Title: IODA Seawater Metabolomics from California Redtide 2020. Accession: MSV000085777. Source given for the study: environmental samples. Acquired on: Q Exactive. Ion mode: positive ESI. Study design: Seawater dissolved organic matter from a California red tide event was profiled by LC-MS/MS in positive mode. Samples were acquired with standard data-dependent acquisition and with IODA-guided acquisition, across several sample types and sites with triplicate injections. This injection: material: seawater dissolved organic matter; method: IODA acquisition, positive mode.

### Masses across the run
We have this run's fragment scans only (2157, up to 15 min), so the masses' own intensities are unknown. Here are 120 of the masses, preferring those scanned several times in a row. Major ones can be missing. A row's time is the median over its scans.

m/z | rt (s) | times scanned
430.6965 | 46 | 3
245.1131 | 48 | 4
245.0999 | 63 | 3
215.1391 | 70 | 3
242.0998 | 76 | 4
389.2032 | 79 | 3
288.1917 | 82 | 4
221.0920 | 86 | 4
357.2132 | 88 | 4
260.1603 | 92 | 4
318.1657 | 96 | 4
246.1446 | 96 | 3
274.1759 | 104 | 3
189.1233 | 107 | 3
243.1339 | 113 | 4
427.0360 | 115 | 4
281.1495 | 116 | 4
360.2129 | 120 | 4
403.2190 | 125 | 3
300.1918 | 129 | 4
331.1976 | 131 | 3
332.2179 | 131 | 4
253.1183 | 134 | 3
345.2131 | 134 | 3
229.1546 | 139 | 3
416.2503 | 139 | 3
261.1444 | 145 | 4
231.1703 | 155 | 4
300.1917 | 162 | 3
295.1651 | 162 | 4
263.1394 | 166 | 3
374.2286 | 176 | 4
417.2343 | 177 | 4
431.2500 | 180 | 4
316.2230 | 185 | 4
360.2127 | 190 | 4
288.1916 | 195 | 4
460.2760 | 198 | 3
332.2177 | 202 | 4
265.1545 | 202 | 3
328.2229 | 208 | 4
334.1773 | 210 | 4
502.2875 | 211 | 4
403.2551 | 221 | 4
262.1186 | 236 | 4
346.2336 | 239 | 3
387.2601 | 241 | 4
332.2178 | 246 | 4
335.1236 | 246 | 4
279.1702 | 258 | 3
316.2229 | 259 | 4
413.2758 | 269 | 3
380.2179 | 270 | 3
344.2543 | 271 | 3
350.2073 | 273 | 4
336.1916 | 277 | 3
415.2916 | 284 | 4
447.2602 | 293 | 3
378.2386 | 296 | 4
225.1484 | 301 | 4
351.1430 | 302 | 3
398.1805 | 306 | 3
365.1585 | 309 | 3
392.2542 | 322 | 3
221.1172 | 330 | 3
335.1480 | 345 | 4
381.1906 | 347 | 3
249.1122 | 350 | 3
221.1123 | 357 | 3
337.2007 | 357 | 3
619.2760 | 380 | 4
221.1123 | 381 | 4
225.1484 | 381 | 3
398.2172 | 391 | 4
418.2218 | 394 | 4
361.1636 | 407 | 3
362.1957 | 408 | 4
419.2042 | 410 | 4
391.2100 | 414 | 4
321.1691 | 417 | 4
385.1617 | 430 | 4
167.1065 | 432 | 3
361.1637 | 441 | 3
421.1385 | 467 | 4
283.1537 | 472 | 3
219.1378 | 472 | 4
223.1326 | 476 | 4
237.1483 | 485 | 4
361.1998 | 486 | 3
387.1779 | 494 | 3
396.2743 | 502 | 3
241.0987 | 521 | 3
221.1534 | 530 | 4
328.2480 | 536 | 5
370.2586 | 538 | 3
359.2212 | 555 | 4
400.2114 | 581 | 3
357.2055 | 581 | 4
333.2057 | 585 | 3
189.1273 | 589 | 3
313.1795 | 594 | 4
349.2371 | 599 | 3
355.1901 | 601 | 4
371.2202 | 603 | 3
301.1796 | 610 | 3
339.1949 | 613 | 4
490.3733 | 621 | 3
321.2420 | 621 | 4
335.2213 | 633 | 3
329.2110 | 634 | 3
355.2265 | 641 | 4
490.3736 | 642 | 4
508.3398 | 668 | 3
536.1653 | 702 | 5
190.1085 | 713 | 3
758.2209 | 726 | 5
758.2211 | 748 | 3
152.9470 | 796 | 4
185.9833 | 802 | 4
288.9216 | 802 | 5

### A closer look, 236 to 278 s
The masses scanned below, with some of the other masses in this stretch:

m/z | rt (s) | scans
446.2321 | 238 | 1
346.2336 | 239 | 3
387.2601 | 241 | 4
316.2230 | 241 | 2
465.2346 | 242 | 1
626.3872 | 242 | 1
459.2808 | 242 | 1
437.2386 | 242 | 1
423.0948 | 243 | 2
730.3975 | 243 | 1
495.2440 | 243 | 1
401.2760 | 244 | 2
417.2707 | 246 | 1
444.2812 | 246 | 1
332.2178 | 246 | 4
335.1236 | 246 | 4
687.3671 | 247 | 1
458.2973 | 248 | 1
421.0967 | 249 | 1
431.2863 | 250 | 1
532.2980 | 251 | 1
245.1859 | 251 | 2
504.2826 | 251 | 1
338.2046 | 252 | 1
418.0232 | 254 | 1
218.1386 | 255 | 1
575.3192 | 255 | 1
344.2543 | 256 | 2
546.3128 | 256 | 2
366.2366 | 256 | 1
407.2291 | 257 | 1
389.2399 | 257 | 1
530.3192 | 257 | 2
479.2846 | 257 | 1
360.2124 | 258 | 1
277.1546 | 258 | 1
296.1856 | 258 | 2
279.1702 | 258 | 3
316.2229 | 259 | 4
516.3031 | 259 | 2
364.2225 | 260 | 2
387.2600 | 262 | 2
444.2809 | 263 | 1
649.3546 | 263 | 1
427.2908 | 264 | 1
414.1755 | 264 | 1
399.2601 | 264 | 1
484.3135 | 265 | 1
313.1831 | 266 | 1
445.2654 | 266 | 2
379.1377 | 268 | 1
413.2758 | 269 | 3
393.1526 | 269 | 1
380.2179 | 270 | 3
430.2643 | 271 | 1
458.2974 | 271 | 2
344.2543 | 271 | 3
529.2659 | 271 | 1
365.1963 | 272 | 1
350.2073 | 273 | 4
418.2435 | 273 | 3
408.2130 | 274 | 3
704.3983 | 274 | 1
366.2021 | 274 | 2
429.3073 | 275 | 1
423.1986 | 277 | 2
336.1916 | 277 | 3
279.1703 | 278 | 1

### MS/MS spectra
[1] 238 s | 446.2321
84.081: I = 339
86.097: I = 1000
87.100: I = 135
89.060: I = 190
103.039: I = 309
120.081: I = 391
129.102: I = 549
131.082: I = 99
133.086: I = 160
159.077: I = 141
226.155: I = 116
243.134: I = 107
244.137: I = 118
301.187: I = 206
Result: Small ions: 129.102 C6H13N2O+, 120.081 C8H10N+, 103.039 C4H7O3+, 86.097 C5H12N+, 84.081 C5H10N+. Possible markers: 120.081 (phenylalanine immonium), 84.081 (lysine or pipecolate immonium). Candidate ion formulas, none certain: C20H36N3O6S+, score 0.24.

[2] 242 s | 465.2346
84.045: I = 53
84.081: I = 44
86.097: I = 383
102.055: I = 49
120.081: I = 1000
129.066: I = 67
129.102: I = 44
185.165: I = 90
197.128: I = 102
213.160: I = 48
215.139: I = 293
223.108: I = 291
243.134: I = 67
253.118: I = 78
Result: The ion is C22H33N4O7+. Likely class: Polypeptides.

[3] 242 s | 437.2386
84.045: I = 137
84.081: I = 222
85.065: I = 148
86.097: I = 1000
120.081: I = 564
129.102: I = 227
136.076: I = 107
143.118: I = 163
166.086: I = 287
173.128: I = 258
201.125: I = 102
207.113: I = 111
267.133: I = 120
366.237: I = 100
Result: Ion C21H33N4O6+, likely [M+H]+ of C21H32N4O6; structure open. Likely class: Polypeptides.

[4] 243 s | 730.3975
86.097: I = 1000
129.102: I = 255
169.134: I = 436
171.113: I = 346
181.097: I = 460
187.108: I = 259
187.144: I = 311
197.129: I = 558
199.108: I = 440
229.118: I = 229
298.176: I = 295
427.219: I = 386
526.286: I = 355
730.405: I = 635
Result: Small ions: 171.113 C8H15N2O2+, 169.134 C9H17N2O+, 129.102 C6H13N2O+, 86.097 C5H12N+. Possible markers: 86.097 (leucine or isoleucine immonium).

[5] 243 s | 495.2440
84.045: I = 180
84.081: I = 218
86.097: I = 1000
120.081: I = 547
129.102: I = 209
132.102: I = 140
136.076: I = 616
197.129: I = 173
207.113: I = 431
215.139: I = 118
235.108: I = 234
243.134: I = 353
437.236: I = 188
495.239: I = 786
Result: Small ions: 136.076 C8H10NO+, 129.102 C6H13N2O+, 120.081 C8H10N+, 86.097 C5H12N+, 84.081 C5H10N+. Possible markers: 136.076 (tyrosine immonium), 120.081 (phenylalanine immonium), 86.097 (leucine or isoleucine immonium).

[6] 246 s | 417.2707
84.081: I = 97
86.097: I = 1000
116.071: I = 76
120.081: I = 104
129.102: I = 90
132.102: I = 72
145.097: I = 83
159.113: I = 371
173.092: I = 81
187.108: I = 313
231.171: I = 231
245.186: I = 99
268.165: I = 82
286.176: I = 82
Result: Ion C19H37N4O6+, likely [M+H]+ of C19H36N4O6; structure open.

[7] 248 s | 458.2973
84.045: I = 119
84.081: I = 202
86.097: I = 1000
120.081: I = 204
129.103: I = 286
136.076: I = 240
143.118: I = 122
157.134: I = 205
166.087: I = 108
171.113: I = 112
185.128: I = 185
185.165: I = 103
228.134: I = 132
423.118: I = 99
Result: Best ion formula, uncertain: C21H40N5O6+.

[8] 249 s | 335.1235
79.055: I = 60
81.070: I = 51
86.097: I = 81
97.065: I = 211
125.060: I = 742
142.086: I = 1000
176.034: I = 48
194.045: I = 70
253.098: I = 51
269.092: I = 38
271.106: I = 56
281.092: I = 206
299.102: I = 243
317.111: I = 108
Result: Best ion formula, uncertain: C16H19N2O6+.

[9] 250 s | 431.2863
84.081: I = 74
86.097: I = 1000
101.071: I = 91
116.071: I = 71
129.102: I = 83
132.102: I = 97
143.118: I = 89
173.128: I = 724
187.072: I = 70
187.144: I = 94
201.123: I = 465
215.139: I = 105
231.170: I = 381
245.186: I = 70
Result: Ion C20H39N4O6+, likely [M+H]+ of C20H38N4O6; structure open.

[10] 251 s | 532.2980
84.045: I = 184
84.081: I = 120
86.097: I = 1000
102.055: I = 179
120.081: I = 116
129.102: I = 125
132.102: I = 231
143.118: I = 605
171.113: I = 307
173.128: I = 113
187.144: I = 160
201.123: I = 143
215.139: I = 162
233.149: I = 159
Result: Best ion formula, uncertain: C23H42N5O9+.

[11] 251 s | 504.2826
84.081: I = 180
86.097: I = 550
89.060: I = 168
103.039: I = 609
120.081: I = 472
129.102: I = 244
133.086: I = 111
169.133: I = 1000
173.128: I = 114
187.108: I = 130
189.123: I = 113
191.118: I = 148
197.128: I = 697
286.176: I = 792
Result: Small ions: 169.133 C9H17N2O+, 129.102 C6H13N2O+, 120.081 C8H10N+, 103.039 C4H7O3+, 86.097 C5H12N+. Possible markers: 120.081 (phenylalanine immonium), 86.097 (leucine or isoleucine immonium).

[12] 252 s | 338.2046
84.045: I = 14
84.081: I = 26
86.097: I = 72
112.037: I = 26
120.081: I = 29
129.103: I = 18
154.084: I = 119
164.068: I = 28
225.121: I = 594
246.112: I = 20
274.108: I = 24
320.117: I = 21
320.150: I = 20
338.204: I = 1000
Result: Ion C15H29N3NaO4+, likely [M+Na]+ of C15H29N3O4; structure open.

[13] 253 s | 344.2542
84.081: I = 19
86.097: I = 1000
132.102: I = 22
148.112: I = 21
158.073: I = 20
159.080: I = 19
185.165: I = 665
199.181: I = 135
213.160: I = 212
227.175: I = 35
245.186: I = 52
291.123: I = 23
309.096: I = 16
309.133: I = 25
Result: [M+H]+ of C17H33N3O4; a weak lead is Val-Leu-Ile, CCC(C)C(NC(=O)C(CC(C)C)NC(=O)C(N)C(C)C)C(=O)O or something close to it.

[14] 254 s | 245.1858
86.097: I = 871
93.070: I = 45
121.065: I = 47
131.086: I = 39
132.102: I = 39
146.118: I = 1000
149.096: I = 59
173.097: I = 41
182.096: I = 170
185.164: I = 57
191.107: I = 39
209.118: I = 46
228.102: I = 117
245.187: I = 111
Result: Ion C12H25N2O3+, likely [M+H]+ of C12H24N2O3; structure open.
Possible structures for C12H24N2O3 [M+H]+ (probability): 0.12 COC(=O)C(CC(C)C)NC(=O)C(N)C(C)C | 0.88 not listed

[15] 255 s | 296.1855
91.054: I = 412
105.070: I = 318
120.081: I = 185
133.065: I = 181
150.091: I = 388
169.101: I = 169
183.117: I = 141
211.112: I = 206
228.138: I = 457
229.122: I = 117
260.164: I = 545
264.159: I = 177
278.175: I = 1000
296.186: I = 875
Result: The ion is C16H26NO4+.

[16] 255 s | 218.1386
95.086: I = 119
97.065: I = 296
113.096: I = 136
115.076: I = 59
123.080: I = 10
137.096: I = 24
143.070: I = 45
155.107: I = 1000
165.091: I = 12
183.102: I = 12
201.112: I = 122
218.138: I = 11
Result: The ion is C10H20NO4+.

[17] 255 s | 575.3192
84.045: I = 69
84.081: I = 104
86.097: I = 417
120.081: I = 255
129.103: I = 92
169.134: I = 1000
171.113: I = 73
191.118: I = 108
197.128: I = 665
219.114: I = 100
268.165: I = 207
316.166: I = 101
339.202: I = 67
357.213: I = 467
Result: Best ion formula, uncertain: C28H43N6O7+.

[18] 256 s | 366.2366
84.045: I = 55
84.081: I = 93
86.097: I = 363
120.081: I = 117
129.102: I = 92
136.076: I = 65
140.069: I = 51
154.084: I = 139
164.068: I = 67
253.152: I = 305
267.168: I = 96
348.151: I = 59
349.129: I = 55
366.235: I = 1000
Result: Comes out with scan 13, and the two masses fit one molecule, C17H33N3O4, as [M+H]+ there and [M+Na]+ here. The ion is then C17H33N3NaO4+.

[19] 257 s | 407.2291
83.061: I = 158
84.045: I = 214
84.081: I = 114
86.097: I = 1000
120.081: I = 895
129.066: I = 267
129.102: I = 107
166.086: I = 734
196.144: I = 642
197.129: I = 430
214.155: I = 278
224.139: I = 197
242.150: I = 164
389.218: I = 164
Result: Ion C20H31N4O5+, likely [M+H]+ of C20H30N4O5; structure open. Likely class: Polypeptides.
Possible structures for C20H30N4O5 [M+H]+ (probability): 0.43 Gln-Leu-Phe, CC(C)CC(NC(=O)C(N)CCC(N)=O)C(=O)NC(Cc1ccccc1)C(=O)O | 0.12 Gln-Ile-Phe, CCC(C)C(NC(=O)C(N)CCC(N)=O)C(=O)NC(Cc1ccccc1)C(=O)O | 0.45 not listed

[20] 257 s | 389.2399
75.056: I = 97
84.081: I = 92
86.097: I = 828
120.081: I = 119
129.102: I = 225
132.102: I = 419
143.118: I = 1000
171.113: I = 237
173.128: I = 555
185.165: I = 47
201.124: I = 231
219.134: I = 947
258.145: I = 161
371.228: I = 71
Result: Ion C17H33N4O6+, likely [M+H]+ of C17H32N4O6; structure open.

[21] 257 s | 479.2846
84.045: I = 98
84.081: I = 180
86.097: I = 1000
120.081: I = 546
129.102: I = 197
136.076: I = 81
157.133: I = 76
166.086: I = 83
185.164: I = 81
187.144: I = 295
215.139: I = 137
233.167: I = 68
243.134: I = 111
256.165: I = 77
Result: Ion C24H39N4O6+, likely [M+H]+ of C24H38N4O6; structure open. Likely class: Polypeptides.

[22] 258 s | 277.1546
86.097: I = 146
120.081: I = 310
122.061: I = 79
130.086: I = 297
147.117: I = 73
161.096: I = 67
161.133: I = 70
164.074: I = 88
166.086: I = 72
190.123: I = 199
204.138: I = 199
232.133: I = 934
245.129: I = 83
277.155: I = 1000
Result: Ion C15H21N2O3+, likely [M+H]+ of C15H20N2O3; structure open.

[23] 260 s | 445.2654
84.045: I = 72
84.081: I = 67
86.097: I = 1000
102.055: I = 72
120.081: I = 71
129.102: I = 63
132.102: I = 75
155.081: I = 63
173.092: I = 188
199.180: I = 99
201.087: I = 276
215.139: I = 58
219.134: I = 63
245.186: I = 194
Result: Ion C20H37N4O7+, likely [M+H]+ of C20H36N4O7; structure open.

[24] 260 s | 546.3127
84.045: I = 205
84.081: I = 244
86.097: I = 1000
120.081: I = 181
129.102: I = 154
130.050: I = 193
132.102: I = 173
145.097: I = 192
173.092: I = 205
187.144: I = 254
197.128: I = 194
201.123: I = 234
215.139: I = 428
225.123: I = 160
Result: Ion C24H44N5O9+, likely [M+H]+ of C24H43N5O9; structure open.

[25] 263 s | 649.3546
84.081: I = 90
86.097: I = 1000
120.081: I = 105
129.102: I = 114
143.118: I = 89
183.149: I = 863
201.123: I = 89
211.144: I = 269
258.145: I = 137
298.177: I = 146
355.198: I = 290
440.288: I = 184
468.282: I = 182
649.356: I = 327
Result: Ion C31H49N6O9+, likely [M+H]+ of C31H48N6O9; structure open. Likely class: Polypeptides.

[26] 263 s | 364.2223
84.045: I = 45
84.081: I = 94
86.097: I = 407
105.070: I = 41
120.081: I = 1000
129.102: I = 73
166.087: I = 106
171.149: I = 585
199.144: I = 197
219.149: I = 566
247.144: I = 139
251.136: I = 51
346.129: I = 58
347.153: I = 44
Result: Ion C19H30N3O4+, likely [M+H]+ of C19H29N3O4; structure open.

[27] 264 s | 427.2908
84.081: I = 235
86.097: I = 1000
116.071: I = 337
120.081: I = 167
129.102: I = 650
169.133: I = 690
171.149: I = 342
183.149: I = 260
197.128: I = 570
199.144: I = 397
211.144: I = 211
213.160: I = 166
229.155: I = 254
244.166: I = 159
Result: Ion C21H39N4O5+, likely [M+H]+ of C21H38N4O5; structure open.

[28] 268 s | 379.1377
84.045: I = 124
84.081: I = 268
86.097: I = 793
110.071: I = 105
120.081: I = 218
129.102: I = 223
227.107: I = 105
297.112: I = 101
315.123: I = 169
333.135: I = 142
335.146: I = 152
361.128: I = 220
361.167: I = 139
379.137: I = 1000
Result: Neutral losses: H2O to 361.128, CH2O2 + H2O to 315.123. Small ions: 129.102 C6H13N2O+, 120.081 C8H10N+, 86.097 C5H12N+, 84.081 C5H10N+, 84.045 C4H6NO+. Possible markers: 120.081 (phenylalanine immonium), 86.097 (leucine or isoleucine immonium), 84.081 (lysine or pipecolate immonium).

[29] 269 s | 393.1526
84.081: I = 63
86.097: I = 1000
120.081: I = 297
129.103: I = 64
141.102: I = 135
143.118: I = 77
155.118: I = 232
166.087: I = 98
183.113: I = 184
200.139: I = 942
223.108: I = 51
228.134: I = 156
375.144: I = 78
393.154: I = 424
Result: Small ions: 166.087 C9H12NO2+, 155.118 C8H15N2O+, 141.102 C7H13N2O+, 120.081 C8H10N+, 86.097 C5H12N+. Possible markers: 120.081 (phenylalanine immonium), 86.097 (leucine or isoleucine immonium). Candidate ion formulas, none certain: C14H26N4O7P+, score 0.20.

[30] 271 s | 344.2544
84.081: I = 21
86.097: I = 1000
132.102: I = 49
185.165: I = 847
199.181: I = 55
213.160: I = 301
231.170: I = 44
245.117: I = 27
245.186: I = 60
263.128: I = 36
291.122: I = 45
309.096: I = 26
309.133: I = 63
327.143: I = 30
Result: [M+H]+ of C17H33N3O4; a weak lead is Val-Leu-Ile, CCC(C)C(NC(=O)C(CC(C)C)NC(=O)C(N)C(C)C)C(=O)O or something close to it.

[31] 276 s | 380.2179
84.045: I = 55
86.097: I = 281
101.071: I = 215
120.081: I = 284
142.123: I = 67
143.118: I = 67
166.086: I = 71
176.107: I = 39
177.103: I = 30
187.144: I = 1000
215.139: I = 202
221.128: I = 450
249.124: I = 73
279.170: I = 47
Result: Ion C19H30N3O5+, likely [M+H]+ of C19H29N3O5; structure open.
Possible structures for C19H29N3O5 [M+H]+ (probability): 0.16 Thr-Phe-Ile, CCC(C)C(NC(=O)C(Cc1ccccc1)NC(=O)C(N)C(C)O)C(=O)O | 0.05 Thr-Phe-Leu, CC(C)CC(NC(=O)C(Cc1ccccc1)NC(=O)C(N)C(C)O)C(=O)O | 0.79 not listed

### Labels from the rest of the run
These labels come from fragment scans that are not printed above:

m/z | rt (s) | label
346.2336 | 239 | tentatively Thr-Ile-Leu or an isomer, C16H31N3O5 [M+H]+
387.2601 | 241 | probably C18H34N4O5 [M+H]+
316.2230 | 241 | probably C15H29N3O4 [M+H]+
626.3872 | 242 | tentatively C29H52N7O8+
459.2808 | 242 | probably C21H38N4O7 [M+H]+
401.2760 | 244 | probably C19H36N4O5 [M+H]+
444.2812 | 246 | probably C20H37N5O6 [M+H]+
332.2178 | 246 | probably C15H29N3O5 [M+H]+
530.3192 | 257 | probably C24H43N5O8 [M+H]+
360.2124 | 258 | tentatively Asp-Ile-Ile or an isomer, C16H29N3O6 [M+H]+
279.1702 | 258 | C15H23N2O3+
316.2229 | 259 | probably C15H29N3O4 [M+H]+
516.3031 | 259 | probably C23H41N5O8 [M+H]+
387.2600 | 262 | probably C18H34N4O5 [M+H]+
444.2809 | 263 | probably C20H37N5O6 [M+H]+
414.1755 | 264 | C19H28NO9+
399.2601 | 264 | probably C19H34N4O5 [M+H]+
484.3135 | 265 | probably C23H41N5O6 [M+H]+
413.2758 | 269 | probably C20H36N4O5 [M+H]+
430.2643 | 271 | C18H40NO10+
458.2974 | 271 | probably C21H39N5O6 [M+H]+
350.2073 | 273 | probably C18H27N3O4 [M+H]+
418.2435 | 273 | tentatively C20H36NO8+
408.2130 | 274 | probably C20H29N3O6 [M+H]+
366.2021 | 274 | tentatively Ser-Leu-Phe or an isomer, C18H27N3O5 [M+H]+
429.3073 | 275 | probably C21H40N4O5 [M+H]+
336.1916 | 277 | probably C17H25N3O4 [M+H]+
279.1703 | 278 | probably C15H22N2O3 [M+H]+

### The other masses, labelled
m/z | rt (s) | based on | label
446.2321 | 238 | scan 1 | unassigned
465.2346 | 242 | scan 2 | C22H33N4O7+
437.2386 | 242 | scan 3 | probably C21H32N4O6 [M+H]+
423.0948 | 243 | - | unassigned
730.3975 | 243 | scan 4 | unassigned
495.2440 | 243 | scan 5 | unassigned
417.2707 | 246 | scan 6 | probably C19H36N4O6 [M+H]+
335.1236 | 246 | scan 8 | tentatively C16H19N2O6+
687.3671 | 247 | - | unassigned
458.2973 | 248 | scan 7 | tentatively C21H40N5O6+
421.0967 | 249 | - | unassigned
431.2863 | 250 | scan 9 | probably C20H38N4O6 [M+H]+
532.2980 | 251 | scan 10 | tentatively C23H42N5O9+
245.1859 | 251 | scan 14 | probably C12H24N2O3 [M+H]+
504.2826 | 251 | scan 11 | unassigned
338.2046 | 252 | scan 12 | probably C15H29N3O4 [M+Na]+
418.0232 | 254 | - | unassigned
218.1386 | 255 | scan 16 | C10H20NO4+
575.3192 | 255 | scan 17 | tentatively C28H43N6O7+
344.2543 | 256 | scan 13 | tentatively Val-Leu-Ile or an isomer, C17H33N3O4 [M+H]+
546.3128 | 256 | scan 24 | probably C24H43N5O9 [M+H]+
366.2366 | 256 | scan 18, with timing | probably [M+Na]+ of the molecule that gives 344.2543 (tentatively Val-Leu-Ile or an isomer)
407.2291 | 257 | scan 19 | probably C20H30N4O5 [M+H]+
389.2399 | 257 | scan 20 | probably C17H32N4O6 [M+H]+
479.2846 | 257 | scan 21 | probably C24H38N4O6 [M+H]+
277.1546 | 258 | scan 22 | probably C15H20N2O3 [M+H]+
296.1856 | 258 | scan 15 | C16H26NO4+
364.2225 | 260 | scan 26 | probably C19H29N3O4 [M+H]+
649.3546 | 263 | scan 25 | probably C31H48N6O9 [M+H]+
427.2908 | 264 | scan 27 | probably C21H38N4O5 [M+H]+
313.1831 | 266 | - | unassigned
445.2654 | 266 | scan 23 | probably C20H36N4O7 [M+H]+
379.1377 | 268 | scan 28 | unassigned
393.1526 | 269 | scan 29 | unassigned
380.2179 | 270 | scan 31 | probably C19H29N3O5 [M+H]+
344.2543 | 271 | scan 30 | tentatively Val-Leu-Ile or an isomer, C17H33N3O4 [M+H]+
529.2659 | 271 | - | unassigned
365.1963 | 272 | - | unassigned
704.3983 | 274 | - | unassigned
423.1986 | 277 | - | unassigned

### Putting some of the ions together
- At 256 s, 2 masses probably come from one molecule, tentatively Val-Leu-Ile or an isomer (C17H33N3O4): 344.2543 [M+H]+ and 366.2366 [M+Na]+.